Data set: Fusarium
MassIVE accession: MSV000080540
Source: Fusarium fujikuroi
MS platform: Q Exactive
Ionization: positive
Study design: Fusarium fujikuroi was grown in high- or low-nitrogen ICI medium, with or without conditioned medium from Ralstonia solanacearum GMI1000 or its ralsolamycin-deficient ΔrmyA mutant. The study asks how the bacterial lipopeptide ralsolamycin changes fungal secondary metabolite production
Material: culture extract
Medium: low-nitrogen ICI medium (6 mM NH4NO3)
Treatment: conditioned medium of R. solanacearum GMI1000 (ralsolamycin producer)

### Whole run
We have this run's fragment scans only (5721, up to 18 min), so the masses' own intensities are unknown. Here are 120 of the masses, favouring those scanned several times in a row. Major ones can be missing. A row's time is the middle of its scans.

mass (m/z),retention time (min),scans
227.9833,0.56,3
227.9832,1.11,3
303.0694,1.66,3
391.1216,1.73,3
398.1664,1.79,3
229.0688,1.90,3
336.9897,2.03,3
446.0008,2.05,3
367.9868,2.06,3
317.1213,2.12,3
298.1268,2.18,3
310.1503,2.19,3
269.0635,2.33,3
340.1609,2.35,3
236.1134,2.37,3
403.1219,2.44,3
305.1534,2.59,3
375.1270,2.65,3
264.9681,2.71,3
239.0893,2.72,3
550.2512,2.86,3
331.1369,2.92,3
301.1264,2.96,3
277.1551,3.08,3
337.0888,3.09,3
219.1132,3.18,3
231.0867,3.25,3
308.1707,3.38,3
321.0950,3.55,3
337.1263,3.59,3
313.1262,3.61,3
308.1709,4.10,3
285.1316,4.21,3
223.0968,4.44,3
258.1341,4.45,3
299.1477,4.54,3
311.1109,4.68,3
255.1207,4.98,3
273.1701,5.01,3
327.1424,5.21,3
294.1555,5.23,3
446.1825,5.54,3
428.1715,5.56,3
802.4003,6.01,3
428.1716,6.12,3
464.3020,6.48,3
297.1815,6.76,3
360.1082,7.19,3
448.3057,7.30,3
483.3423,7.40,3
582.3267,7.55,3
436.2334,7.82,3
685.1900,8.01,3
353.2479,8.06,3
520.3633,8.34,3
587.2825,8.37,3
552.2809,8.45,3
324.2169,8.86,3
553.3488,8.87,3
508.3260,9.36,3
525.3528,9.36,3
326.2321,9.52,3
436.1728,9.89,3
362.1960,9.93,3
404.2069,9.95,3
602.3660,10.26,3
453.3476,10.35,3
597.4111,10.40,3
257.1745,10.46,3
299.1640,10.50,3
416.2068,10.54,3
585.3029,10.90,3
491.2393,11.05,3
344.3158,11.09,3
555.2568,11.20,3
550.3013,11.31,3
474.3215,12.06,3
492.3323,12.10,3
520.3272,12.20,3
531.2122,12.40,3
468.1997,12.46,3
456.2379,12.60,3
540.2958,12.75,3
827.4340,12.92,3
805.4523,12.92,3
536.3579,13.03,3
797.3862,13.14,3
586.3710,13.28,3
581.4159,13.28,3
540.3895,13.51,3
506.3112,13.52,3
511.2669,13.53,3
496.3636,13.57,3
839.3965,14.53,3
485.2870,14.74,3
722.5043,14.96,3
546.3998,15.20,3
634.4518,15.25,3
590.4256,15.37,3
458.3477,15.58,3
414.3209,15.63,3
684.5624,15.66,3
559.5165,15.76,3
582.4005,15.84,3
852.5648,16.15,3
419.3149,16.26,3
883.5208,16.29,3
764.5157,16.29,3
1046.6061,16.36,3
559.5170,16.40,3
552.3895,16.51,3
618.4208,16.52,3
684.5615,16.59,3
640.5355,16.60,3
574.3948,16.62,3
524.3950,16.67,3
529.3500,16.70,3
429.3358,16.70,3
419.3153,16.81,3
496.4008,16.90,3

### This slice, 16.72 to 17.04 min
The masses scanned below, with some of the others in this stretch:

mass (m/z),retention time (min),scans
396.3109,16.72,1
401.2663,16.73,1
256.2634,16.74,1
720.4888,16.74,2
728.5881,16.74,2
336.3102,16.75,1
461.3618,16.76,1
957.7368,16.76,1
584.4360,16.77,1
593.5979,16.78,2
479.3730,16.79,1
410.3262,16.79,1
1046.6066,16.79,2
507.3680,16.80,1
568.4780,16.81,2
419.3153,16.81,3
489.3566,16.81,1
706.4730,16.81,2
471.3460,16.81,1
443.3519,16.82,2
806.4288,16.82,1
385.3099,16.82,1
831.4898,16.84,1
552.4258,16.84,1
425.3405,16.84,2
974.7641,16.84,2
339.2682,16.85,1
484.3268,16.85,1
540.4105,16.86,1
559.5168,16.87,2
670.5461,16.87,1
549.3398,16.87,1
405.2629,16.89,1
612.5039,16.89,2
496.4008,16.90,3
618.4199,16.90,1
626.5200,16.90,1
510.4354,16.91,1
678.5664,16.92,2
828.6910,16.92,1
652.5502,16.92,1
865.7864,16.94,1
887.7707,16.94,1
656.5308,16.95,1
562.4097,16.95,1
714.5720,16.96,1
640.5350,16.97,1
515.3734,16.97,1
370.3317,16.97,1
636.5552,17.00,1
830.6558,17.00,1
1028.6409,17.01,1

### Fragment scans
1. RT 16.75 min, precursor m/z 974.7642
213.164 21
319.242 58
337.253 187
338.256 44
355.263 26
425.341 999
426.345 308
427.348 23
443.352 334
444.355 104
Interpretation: Tentatively CCCCCOC(=O)CCC(C)C1CCC2C3C(O)CC4CC(O)CCC4(C)C3CC(O)C12C or a related isomer (C29H50O5, [2M+NH4]+). This ion alone may not settle the call.
Fragment ions: 319.242 C24H31+ | 337.253 C24H33O+ | 425.341 C29H45O2+ | 443.352 C29H47O3+

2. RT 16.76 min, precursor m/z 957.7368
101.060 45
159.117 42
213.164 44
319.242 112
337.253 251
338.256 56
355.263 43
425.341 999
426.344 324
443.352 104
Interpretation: Comes out with scan 1, and together they fit one molecule, C29H50O5, as [2M+NH4]+ there and [2M+H]+ here. So this ion is probably C58H101O10+.
Fragment ions: 101.060 C5H9O2+ | 159.117 C12H15+ | 213.164 C16H21+ | 319.242 C24H31+ | 337.253 C24H33O+ | 355.263 C24H35O2+ | 425.341 C29H45O2+ | 443.352 C29H47O3+

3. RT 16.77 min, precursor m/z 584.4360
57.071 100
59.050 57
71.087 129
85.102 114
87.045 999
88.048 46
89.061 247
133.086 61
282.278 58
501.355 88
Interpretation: C29H62NO10+; most likely C29H58O10 as [M+NH4]+. No structure assigned.
Fragment ions: 57.071 C4H9+ | 59.050 C3H7O+ | 71.087 C5H11+ | 85.102 C6H13+ | 87.045 C4H7O2+ | 89.061 C4H9O2+ | 133.086 C6H13O3+
Ranked candidates for C29H58O10 [M+NH4]+: CCCCCCCCCCCOCCOCCOCCOCCOCCOCCOCCOCCC(=O)OC (in silico), p=0.09 | CCCCCCCCCCCOCCOCCOCCOCCOCCOCCOCCOCCOC(C)=O (in silico), p=0.06 | none of these, p=0.85

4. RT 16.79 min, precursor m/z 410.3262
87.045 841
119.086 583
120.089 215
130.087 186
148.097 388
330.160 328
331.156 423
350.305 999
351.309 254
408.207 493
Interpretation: C24H44NO4+; most likely C24H43NO4 as [M+H]+. No structure assigned.
Fragment ions: 87.045 C4H7O2+ | 119.086 C9H11+ | 130.087 C6H12NO2+ | 148.097 C6H14NO3+ | 350.305 C22H40NO2+ (C2H4O2 lost)
Ranked candidates for C24H43NO4 [M+H]+: CCCCCC=CCC=CCCCCCCCC(=O)N(CCO)CCOC(C)=O (in silico), p=0.16 | none of these, p=0.84

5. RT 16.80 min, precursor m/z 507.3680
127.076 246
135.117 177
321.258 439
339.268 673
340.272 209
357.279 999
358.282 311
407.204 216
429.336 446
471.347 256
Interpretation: C30H51O6+; most likely C30H50O6 as [M+H]+. No structure assigned.
Fragment ions: 127.076 C7H11O2+ | 135.117 C10H15+ | 357.279 C24H37O2+ | 429.336 C28H45O3+ (C2H6O3 lost) | 471.347 C30H47O4+ (2 H2O lost)

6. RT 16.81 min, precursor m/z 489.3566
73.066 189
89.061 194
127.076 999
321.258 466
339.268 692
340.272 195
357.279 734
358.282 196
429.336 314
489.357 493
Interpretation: Comes out with scan 5, and the two masses fit one molecule, C30H50O6, as [M+H]+ there and [M+H-H2O]+ here. The ion is then C30H49O5+.
Fragment ions: 73.066 C4H9O+ | 127.076 C7H11O2+ | 339.268 C24H35O+ | 357.279 C24H37O2+ | 429.336 C28H45O3+ (C2H4O2 lost) | 489.357 C30H49O5+ (precursor)

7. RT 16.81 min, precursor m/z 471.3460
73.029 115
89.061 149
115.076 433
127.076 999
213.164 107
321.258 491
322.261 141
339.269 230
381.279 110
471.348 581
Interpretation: Comes out with scan 5, and the two masses fit one molecule, C30H50O6, as [M+H]+ there and [M+H-2H2O]+ here. The ion is then C30H47O4+.
Fragment ions: 73.029 C3H5O2+ | 115.076 C6H11O2+ | 127.076 C7H11O2+ | 213.164 C16H21+ | 321.258 C24H33+ | 339.269 C24H35O+ | 381.279 C26H37O2+ (C4H10O2 lost) | 471.348 C30H47O4+ (precursor)

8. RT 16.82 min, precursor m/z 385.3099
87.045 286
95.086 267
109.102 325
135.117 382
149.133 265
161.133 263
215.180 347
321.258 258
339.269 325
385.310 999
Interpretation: Composition C26H41O2+; not identified further.
Fragment ions: 87.045 C4H7O2+ | 95.086 C7H11+ | 109.102 C8H13+ | 135.117 C10H15+ | 149.133 C11H17+ | 161.133 C12H17+ | 215.180 C16H23+ | 321.258 C24H33+ | 339.269 C24H35O+ (C2H6O lost) | 385.310 C26H41O2+ (precursor)

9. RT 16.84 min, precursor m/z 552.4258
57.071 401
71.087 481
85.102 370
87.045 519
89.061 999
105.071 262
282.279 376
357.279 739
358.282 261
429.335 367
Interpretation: Best ion formula, uncertain: C32H58NO6+.
Fragment ions: 57.071 C4H9+ | 71.087 C5H11+ | 85.102 C6H13+ | 87.045 C4H7O2+ | 105.071 C8H9+ | 282.279 C18H36NO+

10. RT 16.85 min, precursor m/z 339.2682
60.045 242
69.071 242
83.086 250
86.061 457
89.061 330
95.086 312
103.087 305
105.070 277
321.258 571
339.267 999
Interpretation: Best ion formula, uncertain: C24H35O+. Possibly formed in the source.
Fragment ions: 69.071 C5H9+ | 83.086 C6H11+ | 95.086 C7H11+ | 105.070 C8H9+ | 321.258 C24H33+ (H2O lost) | 339.267 C24H35O+ (precursor)

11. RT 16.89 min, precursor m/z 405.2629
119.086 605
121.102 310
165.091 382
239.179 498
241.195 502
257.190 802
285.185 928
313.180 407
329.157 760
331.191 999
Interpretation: C24H37O5+; most likely C24H36O5 as [M+H]+. No structure assigned.
Fragment ions: 119.086 C9H11+ | 121.102 C9H13+ | 165.091 C10H13O2+ | 239.179 C18H23+ | 241.195 C18H25+ | 257.190 C18H25O+ | 285.185 C19H25O2+ | 331.191 C20H27O4+ (C4H10O lost)

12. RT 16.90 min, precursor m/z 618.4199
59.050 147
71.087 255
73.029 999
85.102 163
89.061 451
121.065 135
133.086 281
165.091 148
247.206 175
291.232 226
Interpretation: Best ion formula, uncertain: C32H60NO10+.
Fragment ions: 59.050 C3H7O+ | 71.087 C5H11+ | 73.029 C3H5O2+ | 85.102 C6H13+ | 89.061 C4H9O2+ | 121.065 C8H9O+ | 133.086 C6H13O3+ | 165.091 C10H13O2+ | 247.206 C17H27O+ | 291.232 C19H31O2+

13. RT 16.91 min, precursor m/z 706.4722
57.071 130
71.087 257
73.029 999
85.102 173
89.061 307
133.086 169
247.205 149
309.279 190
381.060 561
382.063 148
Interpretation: C36H68NO12+; most likely C36H64O12 as [M+NH4]+. No structure assigned.
Fragment ions: 57.071 C4H9+ | 71.087 C5H11+ | 73.029 C3H5O2+ | 85.102 C6H13+ | 89.061 C4H9O2+ | 133.086 C6H13O3+ | 247.205 C17H27O+ | 309.279 C20H37O2+
Ranked candidates for C36H64O12 [M+NH4]+: CCCCCCCCCc1ccc(OCCOCCOCCOCCOCCOCCOCCOCCOCCOCCC(=O)O)cc1, p=0.10 | CCCCCCCCCc1ccc(OCCOCCOCCOCCOCCOCCOCCOCCOCCOCC(=O)OC)cc1, p=0.03 | none of these, p=0.87

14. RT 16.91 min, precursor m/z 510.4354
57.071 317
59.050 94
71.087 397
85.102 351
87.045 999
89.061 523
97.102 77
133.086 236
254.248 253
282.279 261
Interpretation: Composition C27H60NO7+; not identified further.
Fragment ions: 57.071 C4H9+ | 59.050 C3H7O+ | 71.087 C5H11+ | 85.102 C6H13+ | 87.045 C4H7O2+ | 97.102 C7H13+ | 254.248 C16H32NO+

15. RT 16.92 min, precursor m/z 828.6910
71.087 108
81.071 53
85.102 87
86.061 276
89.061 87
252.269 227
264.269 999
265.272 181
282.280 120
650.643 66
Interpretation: [M+H]+ of HexCer 42:1;O3, C48H93NO9.
Fragment ions: 71.087 C5H11+ | 81.071 C6H9+ | 85.102 C6H13+ | 86.061 C4H8NO+ | 252.269 C17H34N+ | 264.269 C18H34N+ | 282.280 C18H36NO+ | 650.643 C42H84NO3+

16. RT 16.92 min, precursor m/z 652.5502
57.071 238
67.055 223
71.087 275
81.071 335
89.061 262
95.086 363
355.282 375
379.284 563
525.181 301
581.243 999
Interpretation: By mass alone: 95.086 C7H11+, 89.061 C4H9O2+, 81.071 C6H9+. No confident formula. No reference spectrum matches.

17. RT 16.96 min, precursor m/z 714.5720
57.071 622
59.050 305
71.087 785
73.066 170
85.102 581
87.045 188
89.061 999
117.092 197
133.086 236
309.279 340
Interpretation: C37H80NO11+; most likely C37H76O11 as [M+NH4]+. No structure assigned.
Fragment ions: 57.071 C4H9+ | 59.050 C3H7O+ | 71.087 C5H11+ | 73.066 C4H9O+ | 85.102 C6H13+ | 87.045 C4H7O2+ | 117.092 C6H13O2+ | 309.279 C20H37O2+
Ranked candidates for C37H76O11 [M+NH4]+: CCCCCCCCCCCCCCCCCOCCOCCOCCOCCOCCOCCOCCOCCOCCOCCO, p=0.10 | none of these, p=0.90

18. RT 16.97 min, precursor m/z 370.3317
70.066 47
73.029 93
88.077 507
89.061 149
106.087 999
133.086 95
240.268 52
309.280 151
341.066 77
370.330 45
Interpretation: Level 3: C22H43NO3 | [M+H]+ | FA 18:1 amide of diethanolamine or isomer.
Fragment ions: 70.066 C4H8N+ | 73.029 C3H5O2+ | 88.077 C4H10NO+ | 106.087 C4H12NO2+ | 309.280 C20H37O2+ (C2H7NO lost) | 370.330 C22H44NO3+ (precursor)

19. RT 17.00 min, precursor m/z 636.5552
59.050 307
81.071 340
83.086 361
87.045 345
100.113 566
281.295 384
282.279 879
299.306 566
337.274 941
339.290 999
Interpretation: Composition C39H74NO5+; not identified further. Likely class: Glycerolipids.
Fragment ions: 59.050 C3H7O+ | 81.071 C6H9+ | 83.086 C6H11+ | 87.045 C4H7O2+ | 282.279 C18H36NO+ | 337.274 C21H37O3+ | 339.290 C21H39O3+

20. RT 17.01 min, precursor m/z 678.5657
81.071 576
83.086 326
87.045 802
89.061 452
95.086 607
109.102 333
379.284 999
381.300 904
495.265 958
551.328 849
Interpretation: Best ion formula, uncertain: C41H76NO6+.
Fragment ions: 81.071 C6H9+ | 83.086 C6H11+ | 87.045 C4H7O2+ | 95.086 C7H11+ | 109.102 C8H13+ | 379.284 C23H39O4+ | 381.300 C23H41O4+

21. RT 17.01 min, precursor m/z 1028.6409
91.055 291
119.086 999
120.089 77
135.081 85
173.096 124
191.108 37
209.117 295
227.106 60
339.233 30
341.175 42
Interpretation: By mass alone: 135.081 C9H11O+, 119.086 C9H11+, 91.055 C7H7+. No confident formula. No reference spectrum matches.

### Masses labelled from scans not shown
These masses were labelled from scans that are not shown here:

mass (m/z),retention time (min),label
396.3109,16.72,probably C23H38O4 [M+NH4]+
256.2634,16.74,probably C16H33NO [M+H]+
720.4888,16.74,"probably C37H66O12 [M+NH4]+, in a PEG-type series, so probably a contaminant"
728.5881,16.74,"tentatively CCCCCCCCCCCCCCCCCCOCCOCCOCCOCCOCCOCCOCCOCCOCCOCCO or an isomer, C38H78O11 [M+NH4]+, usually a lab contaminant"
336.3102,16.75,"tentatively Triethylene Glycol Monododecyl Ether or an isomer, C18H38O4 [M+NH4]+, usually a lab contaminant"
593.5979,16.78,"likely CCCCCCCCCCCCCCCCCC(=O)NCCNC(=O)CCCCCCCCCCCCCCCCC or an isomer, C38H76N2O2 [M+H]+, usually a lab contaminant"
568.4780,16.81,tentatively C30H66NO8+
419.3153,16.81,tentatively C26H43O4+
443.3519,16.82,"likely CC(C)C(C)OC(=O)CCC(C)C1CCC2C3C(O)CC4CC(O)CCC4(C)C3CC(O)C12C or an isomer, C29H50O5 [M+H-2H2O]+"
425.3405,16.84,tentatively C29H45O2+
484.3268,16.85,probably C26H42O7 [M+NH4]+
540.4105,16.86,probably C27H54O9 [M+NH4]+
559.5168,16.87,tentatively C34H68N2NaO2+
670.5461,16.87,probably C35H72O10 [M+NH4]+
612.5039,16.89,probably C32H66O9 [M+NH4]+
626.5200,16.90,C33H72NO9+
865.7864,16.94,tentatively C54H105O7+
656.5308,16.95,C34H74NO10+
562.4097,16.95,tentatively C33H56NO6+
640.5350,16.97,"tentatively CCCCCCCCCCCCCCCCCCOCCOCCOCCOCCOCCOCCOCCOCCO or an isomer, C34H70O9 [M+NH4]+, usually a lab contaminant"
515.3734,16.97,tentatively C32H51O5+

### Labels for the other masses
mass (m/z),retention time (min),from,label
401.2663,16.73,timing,probably [M+Na]+ of the molecule that gives 396.3109 (C23H38O4)
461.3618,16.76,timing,probably [M+H-H2O]+ of the molecule that gives 443.3519 (C29H50O5)
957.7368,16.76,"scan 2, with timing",probably [2M+H]+ of the molecule that gives 443.3519 (C29H50O5)
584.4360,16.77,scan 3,probably C29H58O10 [M+NH4]+
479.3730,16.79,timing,probably [M+H]+ of the molecule that gives 443.3519 (C29H50O5)
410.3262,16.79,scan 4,probably C24H43NO4 [M+H]+
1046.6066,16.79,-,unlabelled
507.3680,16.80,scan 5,probably C30H50O6 [M+H]+
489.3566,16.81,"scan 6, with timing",probably [M+H-H2O]+ of the molecule that gives 507.3680 (C30H50O6)
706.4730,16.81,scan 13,probably C36H64O12 [M+NH4]+
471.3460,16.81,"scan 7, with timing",probably [M+H-2H2O]+ of the molecule that gives 507.3680 (C30H50O6)
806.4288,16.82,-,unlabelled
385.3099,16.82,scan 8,C26H41O2+
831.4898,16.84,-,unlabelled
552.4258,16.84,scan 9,tentatively C32H58NO6+
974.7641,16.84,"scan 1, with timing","tentatively CCCCCOC(=O)CCC(C)C1CCC2C3C(O)CC4CC(O)CCC4(C)C3CC(O)C12C or an isomer, C29H50O5 [2M+NH4]+, though it may just be [2M+NH4]+ of the molecule that gives 443.3519 (C29H50O5)"
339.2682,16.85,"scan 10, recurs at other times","tentatively C24H35O+ (perhaps background, or a peak's tail)"
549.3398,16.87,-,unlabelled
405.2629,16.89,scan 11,probably C24H36O5 [M+H]+
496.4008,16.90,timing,probably [M+NH4]+ of the molecule that gives 443.3519 (C29H50O5)
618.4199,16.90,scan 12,tentatively C32H60NO10+
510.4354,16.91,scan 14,C27H60NO7+
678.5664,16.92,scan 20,tentatively C41H76NO6+
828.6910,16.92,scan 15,"HexCer 42:1;O3, C48H93NO9 [M+H]+"
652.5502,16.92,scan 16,unlabelled
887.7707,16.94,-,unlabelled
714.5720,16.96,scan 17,probably C37H76O11 [M+NH4]+
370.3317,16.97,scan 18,"tentatively FA 18:1 amide of diethanolamine or an isomer, C22H43NO3 [M+H]+, usually a lab contaminant"
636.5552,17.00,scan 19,C39H74NO5+
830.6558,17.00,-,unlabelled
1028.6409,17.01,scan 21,unlabelled

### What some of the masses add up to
- At 16.72 min, 2 masses probably come from one molecule, C23H38O4: 396.3109 [M+NH4]+ and 401.2663 [M+Na]+.
- At 16.80 min, 3 masses probably come from one molecule, C30H50O6: 507.3680 [M+H]+, 489.3566 [M+H-H2O]+ and 471.3460 [M+H-2H2O]+.
- At 16.82 min, 5 masses probably come from one molecule, likely CC(C)C(C)OC(=O)CCC(C)C1CCC2C3C(O)CC4CC(O)CCC4(C)C3CC(O)C12C or an isomer (C29H50O5): 443.3519 [M+H-2H2O]+, 479.3730 [M+H]+, 496.4008 [M+NH4]+, 461.3618 [M+H-H2O]+ and 957.7368 [2M+H]+.